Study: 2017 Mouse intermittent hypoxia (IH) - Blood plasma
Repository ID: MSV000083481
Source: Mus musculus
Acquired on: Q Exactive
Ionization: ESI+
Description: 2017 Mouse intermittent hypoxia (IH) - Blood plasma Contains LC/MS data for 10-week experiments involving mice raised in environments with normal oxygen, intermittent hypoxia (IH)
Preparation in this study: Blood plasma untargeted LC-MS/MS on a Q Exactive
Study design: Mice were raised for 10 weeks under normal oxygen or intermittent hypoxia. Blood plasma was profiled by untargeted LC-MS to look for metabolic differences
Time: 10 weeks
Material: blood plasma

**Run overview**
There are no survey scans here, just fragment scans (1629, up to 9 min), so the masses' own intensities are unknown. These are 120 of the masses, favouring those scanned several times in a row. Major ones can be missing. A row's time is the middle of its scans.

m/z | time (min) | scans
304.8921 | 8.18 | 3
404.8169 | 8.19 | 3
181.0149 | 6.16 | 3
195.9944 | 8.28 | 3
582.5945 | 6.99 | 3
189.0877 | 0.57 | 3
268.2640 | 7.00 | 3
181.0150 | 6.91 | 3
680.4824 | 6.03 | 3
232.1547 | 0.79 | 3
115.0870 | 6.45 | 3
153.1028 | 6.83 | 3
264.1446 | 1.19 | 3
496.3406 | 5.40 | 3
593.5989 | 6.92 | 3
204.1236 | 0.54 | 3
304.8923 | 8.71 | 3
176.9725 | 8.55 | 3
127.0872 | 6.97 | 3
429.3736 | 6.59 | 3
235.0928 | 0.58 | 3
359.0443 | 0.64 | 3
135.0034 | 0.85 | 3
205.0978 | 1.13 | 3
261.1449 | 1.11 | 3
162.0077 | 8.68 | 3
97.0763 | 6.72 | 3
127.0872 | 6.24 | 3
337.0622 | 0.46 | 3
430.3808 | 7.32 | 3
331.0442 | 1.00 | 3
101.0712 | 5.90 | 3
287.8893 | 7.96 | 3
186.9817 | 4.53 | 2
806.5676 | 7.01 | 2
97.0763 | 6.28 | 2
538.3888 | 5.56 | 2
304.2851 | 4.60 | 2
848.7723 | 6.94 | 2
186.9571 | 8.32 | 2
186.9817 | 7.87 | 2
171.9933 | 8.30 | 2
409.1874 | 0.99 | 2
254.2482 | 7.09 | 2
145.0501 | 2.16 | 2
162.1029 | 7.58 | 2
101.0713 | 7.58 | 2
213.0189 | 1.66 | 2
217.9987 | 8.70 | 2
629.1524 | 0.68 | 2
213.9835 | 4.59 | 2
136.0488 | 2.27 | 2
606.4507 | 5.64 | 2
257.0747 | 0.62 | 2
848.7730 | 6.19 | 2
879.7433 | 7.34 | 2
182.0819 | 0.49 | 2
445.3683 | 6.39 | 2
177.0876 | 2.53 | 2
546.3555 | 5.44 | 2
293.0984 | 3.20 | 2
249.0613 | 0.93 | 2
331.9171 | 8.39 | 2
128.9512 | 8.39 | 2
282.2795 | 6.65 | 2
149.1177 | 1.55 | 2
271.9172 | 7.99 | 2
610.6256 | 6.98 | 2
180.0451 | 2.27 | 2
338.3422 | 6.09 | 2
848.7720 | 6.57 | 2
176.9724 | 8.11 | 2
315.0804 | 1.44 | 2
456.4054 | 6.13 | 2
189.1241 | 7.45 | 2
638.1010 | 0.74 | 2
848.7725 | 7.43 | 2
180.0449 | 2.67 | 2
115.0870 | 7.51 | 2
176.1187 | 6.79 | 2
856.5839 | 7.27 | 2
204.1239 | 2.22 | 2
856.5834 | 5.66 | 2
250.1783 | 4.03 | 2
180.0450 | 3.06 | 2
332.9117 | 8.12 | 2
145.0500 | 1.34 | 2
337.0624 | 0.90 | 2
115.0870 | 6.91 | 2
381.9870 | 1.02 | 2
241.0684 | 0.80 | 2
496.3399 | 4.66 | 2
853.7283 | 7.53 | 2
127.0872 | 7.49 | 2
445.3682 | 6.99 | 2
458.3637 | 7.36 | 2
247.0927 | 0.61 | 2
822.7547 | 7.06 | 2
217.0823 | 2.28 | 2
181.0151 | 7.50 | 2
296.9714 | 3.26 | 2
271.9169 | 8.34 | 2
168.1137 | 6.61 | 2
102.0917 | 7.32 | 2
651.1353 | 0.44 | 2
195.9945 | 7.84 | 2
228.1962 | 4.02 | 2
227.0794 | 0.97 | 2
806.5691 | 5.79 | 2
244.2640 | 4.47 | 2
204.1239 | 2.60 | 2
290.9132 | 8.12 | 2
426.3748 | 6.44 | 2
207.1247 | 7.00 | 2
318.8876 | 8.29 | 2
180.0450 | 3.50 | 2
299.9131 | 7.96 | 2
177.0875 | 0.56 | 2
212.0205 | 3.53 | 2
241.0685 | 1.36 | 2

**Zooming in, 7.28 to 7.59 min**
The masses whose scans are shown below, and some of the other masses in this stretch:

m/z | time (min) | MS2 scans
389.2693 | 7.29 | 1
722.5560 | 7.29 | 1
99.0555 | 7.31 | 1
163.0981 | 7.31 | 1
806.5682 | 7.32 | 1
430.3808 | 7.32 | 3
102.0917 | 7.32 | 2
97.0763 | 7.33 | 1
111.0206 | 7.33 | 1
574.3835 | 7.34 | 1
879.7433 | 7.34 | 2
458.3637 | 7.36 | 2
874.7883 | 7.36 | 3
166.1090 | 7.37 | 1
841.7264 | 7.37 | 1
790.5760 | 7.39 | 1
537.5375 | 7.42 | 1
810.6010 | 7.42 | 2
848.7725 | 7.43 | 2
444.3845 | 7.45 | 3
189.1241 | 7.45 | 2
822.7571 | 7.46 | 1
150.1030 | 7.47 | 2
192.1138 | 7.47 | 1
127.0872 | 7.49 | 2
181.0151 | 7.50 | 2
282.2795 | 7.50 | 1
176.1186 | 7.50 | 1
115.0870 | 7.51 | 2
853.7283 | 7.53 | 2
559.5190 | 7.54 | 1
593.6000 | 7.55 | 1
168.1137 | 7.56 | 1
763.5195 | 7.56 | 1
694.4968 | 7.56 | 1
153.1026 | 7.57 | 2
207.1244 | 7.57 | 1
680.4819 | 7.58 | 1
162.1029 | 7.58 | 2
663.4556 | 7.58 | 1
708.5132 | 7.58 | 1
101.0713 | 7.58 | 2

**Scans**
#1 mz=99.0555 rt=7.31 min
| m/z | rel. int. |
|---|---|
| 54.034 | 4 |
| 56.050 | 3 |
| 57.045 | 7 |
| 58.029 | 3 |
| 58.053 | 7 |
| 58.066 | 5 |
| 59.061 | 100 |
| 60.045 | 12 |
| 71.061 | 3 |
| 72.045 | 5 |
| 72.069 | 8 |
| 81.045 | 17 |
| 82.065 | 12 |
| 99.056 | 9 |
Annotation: The ion is C4H7N2O+. Confidence 0.98.
Peak assignments: m/z 99.056 C4H7N2O+ precursor; m/z 81.045 C4H5N2+; m/z 72.045 C3H6NO+; m/z 60.045 C2H6NO+; m/z 57.045 C2H5N2+; m/z 54.034 C3H4N+

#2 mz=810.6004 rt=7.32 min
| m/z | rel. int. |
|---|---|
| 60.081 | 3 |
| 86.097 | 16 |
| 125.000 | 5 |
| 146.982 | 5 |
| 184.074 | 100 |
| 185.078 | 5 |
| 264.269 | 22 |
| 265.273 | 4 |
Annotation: [M+H]+ of PC 38:4, C46H84NO8P. Confidence 0.98.
Peak assignments: m/z 264.269 C18H34N+; m/z 184.074 C5H15NO4P+; m/z 125.000 C2H6O4P+; m/z 86.097 C5H12N+

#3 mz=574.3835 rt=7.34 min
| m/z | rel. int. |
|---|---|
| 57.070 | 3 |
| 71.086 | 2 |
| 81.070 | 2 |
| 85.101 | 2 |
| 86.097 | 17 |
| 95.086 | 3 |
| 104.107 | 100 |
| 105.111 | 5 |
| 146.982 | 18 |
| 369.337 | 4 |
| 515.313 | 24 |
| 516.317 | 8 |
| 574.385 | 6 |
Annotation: C28H58NNaO7P+; most likely C28H58NO7P as [M+Na]+. No structure assigned. Confidence 0.99. Likely class: Glycerophospholipids.
Peak assignments: m/z 574.385 C28H58NNaO7P+ precursor; m/z 515.313 C25H49NaO7P+; m/z 146.982 C2H5NaO4P+; m/z 104.107 C5H14NO+; m/z 86.097 C5H12N+

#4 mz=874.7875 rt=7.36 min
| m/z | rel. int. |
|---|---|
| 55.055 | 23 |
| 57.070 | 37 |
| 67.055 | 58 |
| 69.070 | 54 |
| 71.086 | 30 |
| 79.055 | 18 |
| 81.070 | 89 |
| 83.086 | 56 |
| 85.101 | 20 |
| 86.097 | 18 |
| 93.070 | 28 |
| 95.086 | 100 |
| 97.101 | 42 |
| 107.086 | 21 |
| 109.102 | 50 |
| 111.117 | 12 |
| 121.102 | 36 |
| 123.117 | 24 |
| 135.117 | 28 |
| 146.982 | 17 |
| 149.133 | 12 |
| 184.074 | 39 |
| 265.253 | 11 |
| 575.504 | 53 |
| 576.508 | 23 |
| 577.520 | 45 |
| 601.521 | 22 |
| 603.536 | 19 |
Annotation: Level 4: C55H104NO6+.
Peak assignments: m/z 603.536 C39H71O4+; m/z 601.521 C39H69O4+; m/z 577.520 C37H69O4+; m/z 575.504 C37H67O4+; m/z 265.253 C18H33O+; m/z 149.133 C11H17+; m/z 135.117 C10H15+; m/z 123.117 C9H15+; m/z 121.102 C9H13+; m/z 111.117 C8H15+; m/z 109.102 C8H13+; m/z 107.086 C8H11+; m/z 97.101 C7H13+; m/z 95.086 C7H11+; m/z 93.070 C7H9+; m/z 86.097 C5H12N+; m/z 85.101 C6H13+; m/z 83.086 C6H11+; m/z 81.070 C6H9+; m/z 79.055 C6H7+; m/z 71.086 C5H11+; m/z 69.070 C5H9+; m/z 67.055 C5H7+; m/z 57.070 C4H9+; m/z 55.055 C4H7+

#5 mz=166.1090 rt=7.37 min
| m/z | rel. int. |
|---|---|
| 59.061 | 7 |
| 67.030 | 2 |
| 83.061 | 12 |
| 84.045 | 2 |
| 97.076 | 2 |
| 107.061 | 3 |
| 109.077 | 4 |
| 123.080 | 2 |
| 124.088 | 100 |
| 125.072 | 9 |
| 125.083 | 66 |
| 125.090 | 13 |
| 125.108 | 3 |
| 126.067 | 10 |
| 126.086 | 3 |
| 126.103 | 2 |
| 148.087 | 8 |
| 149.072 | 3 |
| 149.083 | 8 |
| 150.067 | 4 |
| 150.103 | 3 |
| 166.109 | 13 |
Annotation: The ion is C7H12N5+. Confidence 1.00.
Peak assignments: m/z 166.109 C7H12N5+ precursor; m/z 149.083 C7H9N4+; m/z 125.083 C5H9N4+; m/z 124.088 C6H10N3+; m/z 83.061 C4H7N2+; m/z 59.061 C2H7N2+

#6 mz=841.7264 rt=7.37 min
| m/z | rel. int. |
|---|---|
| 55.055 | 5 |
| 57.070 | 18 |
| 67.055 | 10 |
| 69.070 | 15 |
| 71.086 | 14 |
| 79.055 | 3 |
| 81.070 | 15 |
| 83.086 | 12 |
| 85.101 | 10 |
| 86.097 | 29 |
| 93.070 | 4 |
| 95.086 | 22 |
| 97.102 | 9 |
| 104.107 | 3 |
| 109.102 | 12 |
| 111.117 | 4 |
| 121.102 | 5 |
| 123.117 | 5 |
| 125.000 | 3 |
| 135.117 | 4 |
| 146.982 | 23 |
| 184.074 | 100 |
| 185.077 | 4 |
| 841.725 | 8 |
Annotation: By mass alone: 109.102 C8H13+, 97.102 C7H13+, 95.086 C7H11+, 86.097 C5H12N+, 85.101 C6H13+, 83.086 C6H11+, 81.070 C6H9+, 71.086 C5H11+, 69.070 C5H9+, 67.055 C5H7+, 57.070 C4H9+. Formula: undetermined. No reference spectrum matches.

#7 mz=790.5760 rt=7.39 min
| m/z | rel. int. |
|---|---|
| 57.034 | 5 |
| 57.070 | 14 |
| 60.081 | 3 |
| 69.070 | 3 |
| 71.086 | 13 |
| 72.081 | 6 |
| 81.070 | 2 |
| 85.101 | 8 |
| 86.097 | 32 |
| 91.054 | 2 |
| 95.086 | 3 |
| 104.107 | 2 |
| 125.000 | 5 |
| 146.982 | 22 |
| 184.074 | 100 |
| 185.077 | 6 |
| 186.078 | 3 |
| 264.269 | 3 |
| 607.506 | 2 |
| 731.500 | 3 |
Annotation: Tentative composition C44H82NNaO7P+. Confidence 0.56. Likely class: Glycerophospholipids.
Peak assignments: m/z 146.982 C2H5NaO4P+; m/z 86.097 C5H12N+; m/z 85.101 C6H13+; m/z 72.081 C4H10N+; m/z 71.086 C5H11+; m/z 57.070 C4H9+; m/z 57.034 C3H5O+

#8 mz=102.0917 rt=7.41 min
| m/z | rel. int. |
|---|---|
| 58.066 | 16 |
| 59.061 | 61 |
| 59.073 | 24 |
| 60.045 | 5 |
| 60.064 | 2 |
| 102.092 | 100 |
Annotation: The ion is C5H12NO+.

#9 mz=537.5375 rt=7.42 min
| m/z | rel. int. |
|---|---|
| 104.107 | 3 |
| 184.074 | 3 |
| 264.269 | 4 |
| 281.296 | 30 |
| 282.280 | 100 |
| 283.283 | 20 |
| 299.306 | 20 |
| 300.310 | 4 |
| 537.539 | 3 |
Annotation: [M+H]+ of C34H68N2O2; a weak lead is N-[2-(hexadecanoylamino)ethyl]hexadecanamide, CCCCCCCCCCCCCCCC(=O)NCCNC(=O)CCCCCCCCCCCCCCC or something close to it. Confidence 0.68. Likely class: Fatty Acyls.
Peak assignments: m/z 537.539 C34H69N2O2+ precursor; m/z 299.306 C18H39N2O+; m/z 282.280 C18H36NO+; m/z 281.296 C18H37N2+

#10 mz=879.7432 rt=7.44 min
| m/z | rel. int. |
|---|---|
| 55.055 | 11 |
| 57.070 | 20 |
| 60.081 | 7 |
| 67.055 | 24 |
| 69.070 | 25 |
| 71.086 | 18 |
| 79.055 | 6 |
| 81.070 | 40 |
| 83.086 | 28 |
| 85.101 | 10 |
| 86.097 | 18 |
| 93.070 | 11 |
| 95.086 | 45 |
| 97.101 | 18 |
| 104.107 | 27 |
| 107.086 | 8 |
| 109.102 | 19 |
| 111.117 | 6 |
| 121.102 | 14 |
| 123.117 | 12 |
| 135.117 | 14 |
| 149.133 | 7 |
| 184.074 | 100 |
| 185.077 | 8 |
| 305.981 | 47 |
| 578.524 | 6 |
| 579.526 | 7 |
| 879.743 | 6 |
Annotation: By mass alone: 149.133 C11H17+, 135.117 C10H15+, 123.117 C9H15+, 121.102 C9H13+, 111.117 C8H15+, 109.102 C8H13+, 107.086 C8H11+, 104.107 C5H14NO+, 97.101 C7H13+, 95.086 C7H11+, 93.070 C7H9+, 86.097 C5H12N+, 85.101 C6H13+, 83.086 C6H11+, 81.070 C6H9+, 79.055 C6H7+, 71.086 C5H11+, 69.070 C5H9+, 67.055 C5H7+, 60.081 C3H10N+, 57.070 C4H9+, 55.055 C4H7+. Often a marker: 104.107 (choline); isomers are possible. Formula: undetermined. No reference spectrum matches.

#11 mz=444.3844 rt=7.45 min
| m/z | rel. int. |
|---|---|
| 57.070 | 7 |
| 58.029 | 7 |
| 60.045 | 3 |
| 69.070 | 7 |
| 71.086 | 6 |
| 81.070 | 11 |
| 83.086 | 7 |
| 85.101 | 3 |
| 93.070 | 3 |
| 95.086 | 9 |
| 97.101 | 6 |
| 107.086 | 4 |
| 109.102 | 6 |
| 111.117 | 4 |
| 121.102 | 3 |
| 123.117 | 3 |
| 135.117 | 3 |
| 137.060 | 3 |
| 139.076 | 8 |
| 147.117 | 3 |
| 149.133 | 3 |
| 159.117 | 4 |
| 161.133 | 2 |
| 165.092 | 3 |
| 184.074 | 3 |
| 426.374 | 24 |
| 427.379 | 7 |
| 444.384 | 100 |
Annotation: C29H50NO2+; most likely C29H49NO2 as [M+H]+. No structure assigned. Confidence 0.72. Likely class: Steroids and steroid derivatives.
Peak assignments: m/z 444.384 C29H50NO2+ precursor; m/z 426.374 C29H48NO+; m/z 165.092 C10H13O2+; m/z 161.133 C12H17+; m/z 159.117 C12H15+; m/z 149.133 C11H17+; m/z 147.117 C11H15+; m/z 139.076 C8H11O2+; m/z 137.060 C8H9O2+; m/z 135.117 C10H15+; m/z 123.117 C9H15+; m/z 121.102 C9H13+; m/z 111.117 C8H15+; m/z 109.102 C8H13+; m/z 107.086 C8H11+; m/z 97.101 C7H13+; m/z 95.086 C7H11+; m/z 93.070 C7H9+; m/z 85.101 C6H13+; m/z 83.086 C6H11+; m/z 81.070 C6H9+; m/z 71.086 C5H11+; m/z 69.070 C5H9+; m/z 60.045 C2H6NO+; m/z 58.029 C2H4NO+; m/z 57.070 C4H9+

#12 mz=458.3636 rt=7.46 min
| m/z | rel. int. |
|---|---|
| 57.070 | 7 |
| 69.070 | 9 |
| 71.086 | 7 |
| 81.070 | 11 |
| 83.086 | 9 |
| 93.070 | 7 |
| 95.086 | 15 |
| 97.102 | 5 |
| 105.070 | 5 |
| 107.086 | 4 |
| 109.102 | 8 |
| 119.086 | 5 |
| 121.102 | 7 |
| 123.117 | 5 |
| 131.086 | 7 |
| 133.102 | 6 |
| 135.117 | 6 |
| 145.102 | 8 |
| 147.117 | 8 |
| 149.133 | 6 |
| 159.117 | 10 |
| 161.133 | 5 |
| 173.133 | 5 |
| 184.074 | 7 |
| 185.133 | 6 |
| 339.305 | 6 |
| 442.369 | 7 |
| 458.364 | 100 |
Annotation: Precursor ion composition C29H48NO3+; no structure assigned.
Peak assignments: m/z 458.364 C29H48NO3+ precursor; m/z 339.305 C25H39+; m/z 185.133 C14H17+; m/z 173.133 C13H17+; m/z 161.133 C12H17+; m/z 159.117 C12H15+; m/z 149.133 C11H17+; m/z 147.117 C11H15+; m/z 145.102 C11H13+; m/z 135.117 C10H15+; m/z 133.102 C10H13+; m/z 131.086 C10H11+; m/z 123.117 C9H15+; m/z 121.102 C9H13+; m/z 119.086 C9H11+; m/z 109.102 C8H13+; m/z 107.086 C8H11+; m/z 105.070 C8H9+; m/z 97.102 C7H13+; m/z 95.086 C7H11+; m/z 93.070 C7H9+; m/z 83.086 C6H11+; m/z 81.070 C6H9+; m/z 71.086 C5H11+; m/z 69.070 C5H9+; m/z 57.070 C4H9+

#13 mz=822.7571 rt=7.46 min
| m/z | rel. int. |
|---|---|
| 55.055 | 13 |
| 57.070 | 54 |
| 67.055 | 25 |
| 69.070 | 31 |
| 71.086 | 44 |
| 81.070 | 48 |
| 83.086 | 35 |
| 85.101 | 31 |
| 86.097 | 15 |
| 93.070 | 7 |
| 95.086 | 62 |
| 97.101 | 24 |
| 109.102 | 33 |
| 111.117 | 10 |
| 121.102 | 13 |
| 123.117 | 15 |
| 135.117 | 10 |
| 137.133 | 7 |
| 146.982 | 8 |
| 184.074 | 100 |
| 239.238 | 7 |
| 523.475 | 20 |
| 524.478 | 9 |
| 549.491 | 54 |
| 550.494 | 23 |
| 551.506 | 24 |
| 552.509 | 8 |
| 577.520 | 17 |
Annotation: Precursor ion composition C51H100NO6+; no structure assigned.
Peak assignments: m/z 577.520 C37H69O4+; m/z 551.506 C35H67O4+; m/z 549.491 C35H65O4+; m/z 523.475 C33H63O4+; m/z 239.238 C16H31O+; m/z 137.133 C10H17+; m/z 135.117 C10H15+; m/z 123.117 C9H15+; m/z 121.102 C9H13+; m/z 111.117 C8H15+; m/z 109.102 C8H13+; m/z 97.101 C7H13+; m/z 95.086 C7H11+; m/z 93.070 C7H9+; m/z 86.097 C5H12N+; m/z 85.101 C6H13+; m/z 83.086 C6H11+; m/z 81.070 C6H9+; m/z 71.086 C5H11+; m/z 69.070 C5H9+; m/z 67.055 C5H7+; m/z 57.070 C4H9+; m/z 55.055 C4H7+

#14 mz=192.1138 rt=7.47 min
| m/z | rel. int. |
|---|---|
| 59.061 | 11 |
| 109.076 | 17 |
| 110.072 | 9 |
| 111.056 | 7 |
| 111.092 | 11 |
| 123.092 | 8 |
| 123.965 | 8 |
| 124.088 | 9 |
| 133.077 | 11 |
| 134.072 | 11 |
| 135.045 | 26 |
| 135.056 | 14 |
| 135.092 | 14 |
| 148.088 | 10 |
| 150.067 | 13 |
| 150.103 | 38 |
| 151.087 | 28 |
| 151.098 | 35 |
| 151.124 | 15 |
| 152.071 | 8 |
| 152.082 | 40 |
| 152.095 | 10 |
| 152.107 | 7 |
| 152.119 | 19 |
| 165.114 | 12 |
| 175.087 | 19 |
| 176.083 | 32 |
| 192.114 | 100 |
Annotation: Tentative composition C10H14N3O+. This scan alone may not settle the call. Confidence 0.88.
Peak assignments: m/z 192.114 C10H14N3O+ precursor; m/z 176.083 C9H10N3O+; m/z 175.087 C10H11N2O+; m/z 152.107 C9H14NO+; m/z 152.095 C8H12N2O+•; m/z 152.082 C7H10N3O+; m/z 151.087 C8H11N2O+; m/z 150.103 C8H12N3+; m/z 150.067 C7H8N3O+; m/z 148.088 C8H10N3+; m/z 135.092 C8H11N2+; m/z 135.056 C7H7N2O+; m/z 134.072 C7H8N3+; m/z 133.077 C8H9N2+; m/z 124.088 C6H10N3+; m/z 123.092 C7H11N2+; m/z 111.092 C6H11N2+; m/z 111.056 C5H7N2O+; m/z 110.072 C5H8N3+; m/z 109.076 C6H9N2+; m/z 59.061 C2H7N2+

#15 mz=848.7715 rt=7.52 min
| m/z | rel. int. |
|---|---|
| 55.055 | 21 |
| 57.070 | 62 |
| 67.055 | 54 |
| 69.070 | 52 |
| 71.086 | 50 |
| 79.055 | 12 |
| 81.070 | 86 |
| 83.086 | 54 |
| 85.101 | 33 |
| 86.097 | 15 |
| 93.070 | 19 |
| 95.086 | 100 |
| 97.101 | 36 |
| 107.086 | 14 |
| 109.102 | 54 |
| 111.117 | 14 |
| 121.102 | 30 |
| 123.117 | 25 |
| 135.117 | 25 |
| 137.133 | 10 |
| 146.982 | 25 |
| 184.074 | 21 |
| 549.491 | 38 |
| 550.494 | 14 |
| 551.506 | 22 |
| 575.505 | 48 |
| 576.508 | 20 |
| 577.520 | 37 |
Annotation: The ion is C53H102NO6+. Confidence 0.91. Likely class: Glycerolipids.
Peak assignments: m/z 577.520 C37H69O4+; m/z 575.505 C37H67O4+; m/z 551.506 C35H67O4+; m/z 549.491 C35H65O4+; m/z 137.133 C10H17+; m/z 135.117 C10H15+; m/z 123.117 C9H15+; m/z 121.102 C9H13+; m/z 111.117 C8H15+; m/z 109.102 C8H13+; m/z 107.086 C8H11+; m/z 97.101 C7H13+; m/z 95.086 C7H11+; m/z 93.070 C7H9+; m/z 85.101 C6H13+; m/z 83.086 C6H11+; m/z 81.070 C6H9+; m/z 79.055 C6H7+; m/z 71.086 C5H11+; m/z 69.070 C5H9+; m/z 67.055 C5H7+; m/z 57.070 C4H9+; m/z 55.055 C4H7+

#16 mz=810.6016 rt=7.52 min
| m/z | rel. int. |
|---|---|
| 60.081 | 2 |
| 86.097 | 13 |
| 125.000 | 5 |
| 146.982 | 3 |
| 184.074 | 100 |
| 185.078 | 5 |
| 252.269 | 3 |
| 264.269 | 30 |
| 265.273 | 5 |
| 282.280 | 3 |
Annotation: [M+H]+ of PC 38:4, C46H84NO8P. Confidence 0.98.
Peak assignments: m/z 264.269 C18H34N+; m/z 184.074 C5H15NO4P+; m/z 125.000 C2H6O4P+; m/z 86.097 C5H12N+

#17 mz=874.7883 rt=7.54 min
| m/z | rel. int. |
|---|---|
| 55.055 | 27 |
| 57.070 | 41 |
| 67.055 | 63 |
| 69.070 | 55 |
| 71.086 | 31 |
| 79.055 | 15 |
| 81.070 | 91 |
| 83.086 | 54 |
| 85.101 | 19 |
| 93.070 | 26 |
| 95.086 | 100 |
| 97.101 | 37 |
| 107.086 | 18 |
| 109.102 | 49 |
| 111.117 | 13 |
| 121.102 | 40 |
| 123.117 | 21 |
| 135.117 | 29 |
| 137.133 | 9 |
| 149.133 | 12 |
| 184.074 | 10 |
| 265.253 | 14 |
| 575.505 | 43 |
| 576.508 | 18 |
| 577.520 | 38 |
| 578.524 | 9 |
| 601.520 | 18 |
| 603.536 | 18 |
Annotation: triacylglycerol; TG 52:3; C55H100O6; [M+NH4]+. Sum composition; the individual chains are not resolved.
Peak assignments: m/z 603.536 C39H71O4+; m/z 601.520 C39H69O4+; m/z 577.520 C37H69O4+; m/z 575.505 C37H67O4+; m/z 265.253 C18H33O+; m/z 149.133 C11H17+; m/z 137.133 C10H17+; m/z 135.117 C10H15+; m/z 123.117 C9H15+; m/z 121.102 C9H13+; m/z 111.117 C8H15+; m/z 109.102 C8H13+; m/z 107.086 C8H11+; m/z 97.101 C7H13+; m/z 95.086 C7H11+; m/z 93.070 C7H9+; m/z 85.101 C6H13+; m/z 83.086 C6H11+; m/z 81.070 C6H9+; m/z 79.055 C6H7+; m/z 71.086 C5H11+; m/z 69.070 C5H9+; m/z 67.055 C5H7+; m/z 57.070 C4H9+; m/z 55.055 C4H7+

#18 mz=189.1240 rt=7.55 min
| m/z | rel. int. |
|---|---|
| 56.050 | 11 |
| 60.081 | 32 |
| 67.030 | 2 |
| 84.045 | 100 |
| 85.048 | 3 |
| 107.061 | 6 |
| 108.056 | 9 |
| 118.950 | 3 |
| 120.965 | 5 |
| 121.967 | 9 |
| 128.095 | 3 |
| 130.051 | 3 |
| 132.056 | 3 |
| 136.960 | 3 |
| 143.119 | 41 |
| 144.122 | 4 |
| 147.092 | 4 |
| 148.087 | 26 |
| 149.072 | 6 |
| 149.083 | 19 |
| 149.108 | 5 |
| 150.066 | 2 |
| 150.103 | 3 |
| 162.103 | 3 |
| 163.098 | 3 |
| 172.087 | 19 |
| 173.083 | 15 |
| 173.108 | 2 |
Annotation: Precursor loses CH2O2 to 143.119, C5H7NO3 to 60.081. Candidate ion formulas, none certain: C8H17N2O3+, score 0.56. Top candidate: [M+H]+ of C8H16N2O3. If C8H17N2O3+: peaks explained: 143.119 C7H15N2O+, 107.061 C6H7N2+, 84.045 C4H6NO+, 60.081 C3H10N+, 56.050 C3H6N+. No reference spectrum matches.

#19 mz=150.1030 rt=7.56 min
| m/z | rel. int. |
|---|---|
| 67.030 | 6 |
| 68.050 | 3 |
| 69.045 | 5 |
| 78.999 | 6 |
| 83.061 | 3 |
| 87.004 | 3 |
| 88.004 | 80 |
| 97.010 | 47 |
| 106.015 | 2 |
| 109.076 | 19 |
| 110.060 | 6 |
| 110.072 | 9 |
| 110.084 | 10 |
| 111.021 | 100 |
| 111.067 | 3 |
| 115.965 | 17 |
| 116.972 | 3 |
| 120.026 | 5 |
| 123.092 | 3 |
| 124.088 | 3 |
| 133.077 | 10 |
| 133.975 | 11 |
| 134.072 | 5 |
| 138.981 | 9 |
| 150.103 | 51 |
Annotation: The ion is C8H12N3+. This ion alone may not settle the call. Much of the strong signal is not assigned to this ion.

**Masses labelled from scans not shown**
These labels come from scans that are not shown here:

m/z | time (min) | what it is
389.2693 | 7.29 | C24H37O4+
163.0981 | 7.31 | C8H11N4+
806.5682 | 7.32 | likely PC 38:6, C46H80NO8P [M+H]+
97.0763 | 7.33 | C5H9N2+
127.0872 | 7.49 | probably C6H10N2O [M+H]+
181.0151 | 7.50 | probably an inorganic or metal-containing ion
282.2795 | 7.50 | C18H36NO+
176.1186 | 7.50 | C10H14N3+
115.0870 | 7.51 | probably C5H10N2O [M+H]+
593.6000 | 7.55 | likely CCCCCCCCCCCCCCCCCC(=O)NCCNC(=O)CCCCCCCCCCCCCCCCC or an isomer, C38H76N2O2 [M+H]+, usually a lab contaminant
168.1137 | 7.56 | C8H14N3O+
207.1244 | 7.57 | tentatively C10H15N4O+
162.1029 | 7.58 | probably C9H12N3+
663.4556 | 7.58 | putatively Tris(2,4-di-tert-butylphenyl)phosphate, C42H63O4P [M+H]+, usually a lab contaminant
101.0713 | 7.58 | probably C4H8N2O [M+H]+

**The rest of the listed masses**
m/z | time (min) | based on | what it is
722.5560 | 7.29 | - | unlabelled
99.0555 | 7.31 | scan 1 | C4H7N2O+
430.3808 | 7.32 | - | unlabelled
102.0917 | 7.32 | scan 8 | probably C5H12NO+
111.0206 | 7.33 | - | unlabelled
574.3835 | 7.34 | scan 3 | probably C28H58NO7P [M+Na]+
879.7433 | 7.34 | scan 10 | unlabelled
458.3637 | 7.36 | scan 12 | C29H48NO3+
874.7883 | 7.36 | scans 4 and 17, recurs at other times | TG 52:3, C55H100O6 [M+NH4]+ (perhaps background, or a peak's tail)
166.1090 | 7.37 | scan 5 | C7H12N5+
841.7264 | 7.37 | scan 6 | unlabelled
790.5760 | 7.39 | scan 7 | tentatively C44H82NNaO7P+
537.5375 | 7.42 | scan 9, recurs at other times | tentatively N-[2-(hexadecanoylamino)ethyl]hexadecanamide or an isomer, C34H68N2O2 [M+H]+, usually a lab contaminant (perhaps background, or a peak's tail)
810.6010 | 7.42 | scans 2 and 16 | PC 38:4, C46H84NO8P [M+H]+
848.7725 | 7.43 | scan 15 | C53H102NO6+
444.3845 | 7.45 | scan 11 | probably C29H49NO2 [M+H]+
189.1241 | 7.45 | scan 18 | unlabelled
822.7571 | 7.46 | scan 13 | C51H100NO6+
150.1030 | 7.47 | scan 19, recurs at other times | probably C8H12N3+ (the spectrum may be mixed) (perhaps background, or a peak's tail)
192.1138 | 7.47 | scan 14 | tentatively C10H14N3O+
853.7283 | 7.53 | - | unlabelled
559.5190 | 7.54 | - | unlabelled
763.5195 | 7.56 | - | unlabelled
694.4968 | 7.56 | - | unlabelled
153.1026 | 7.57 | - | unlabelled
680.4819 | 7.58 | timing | probably [M+NH4]+ of the molecule that gives 663.4556 (putatively Tris(2,4-di-tert-butylphenyl)phosphate), usually a lab contaminant
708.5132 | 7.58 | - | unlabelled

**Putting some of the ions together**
- At 7.58 min, 2 masses probably come from one molecule, putatively Tris(2,4-di-tert-butylphenyl)phosphate (C42H63O4P), usually a lab contaminant: 663.4556 [M+H]+ and 680.4819 [M+NH4]+.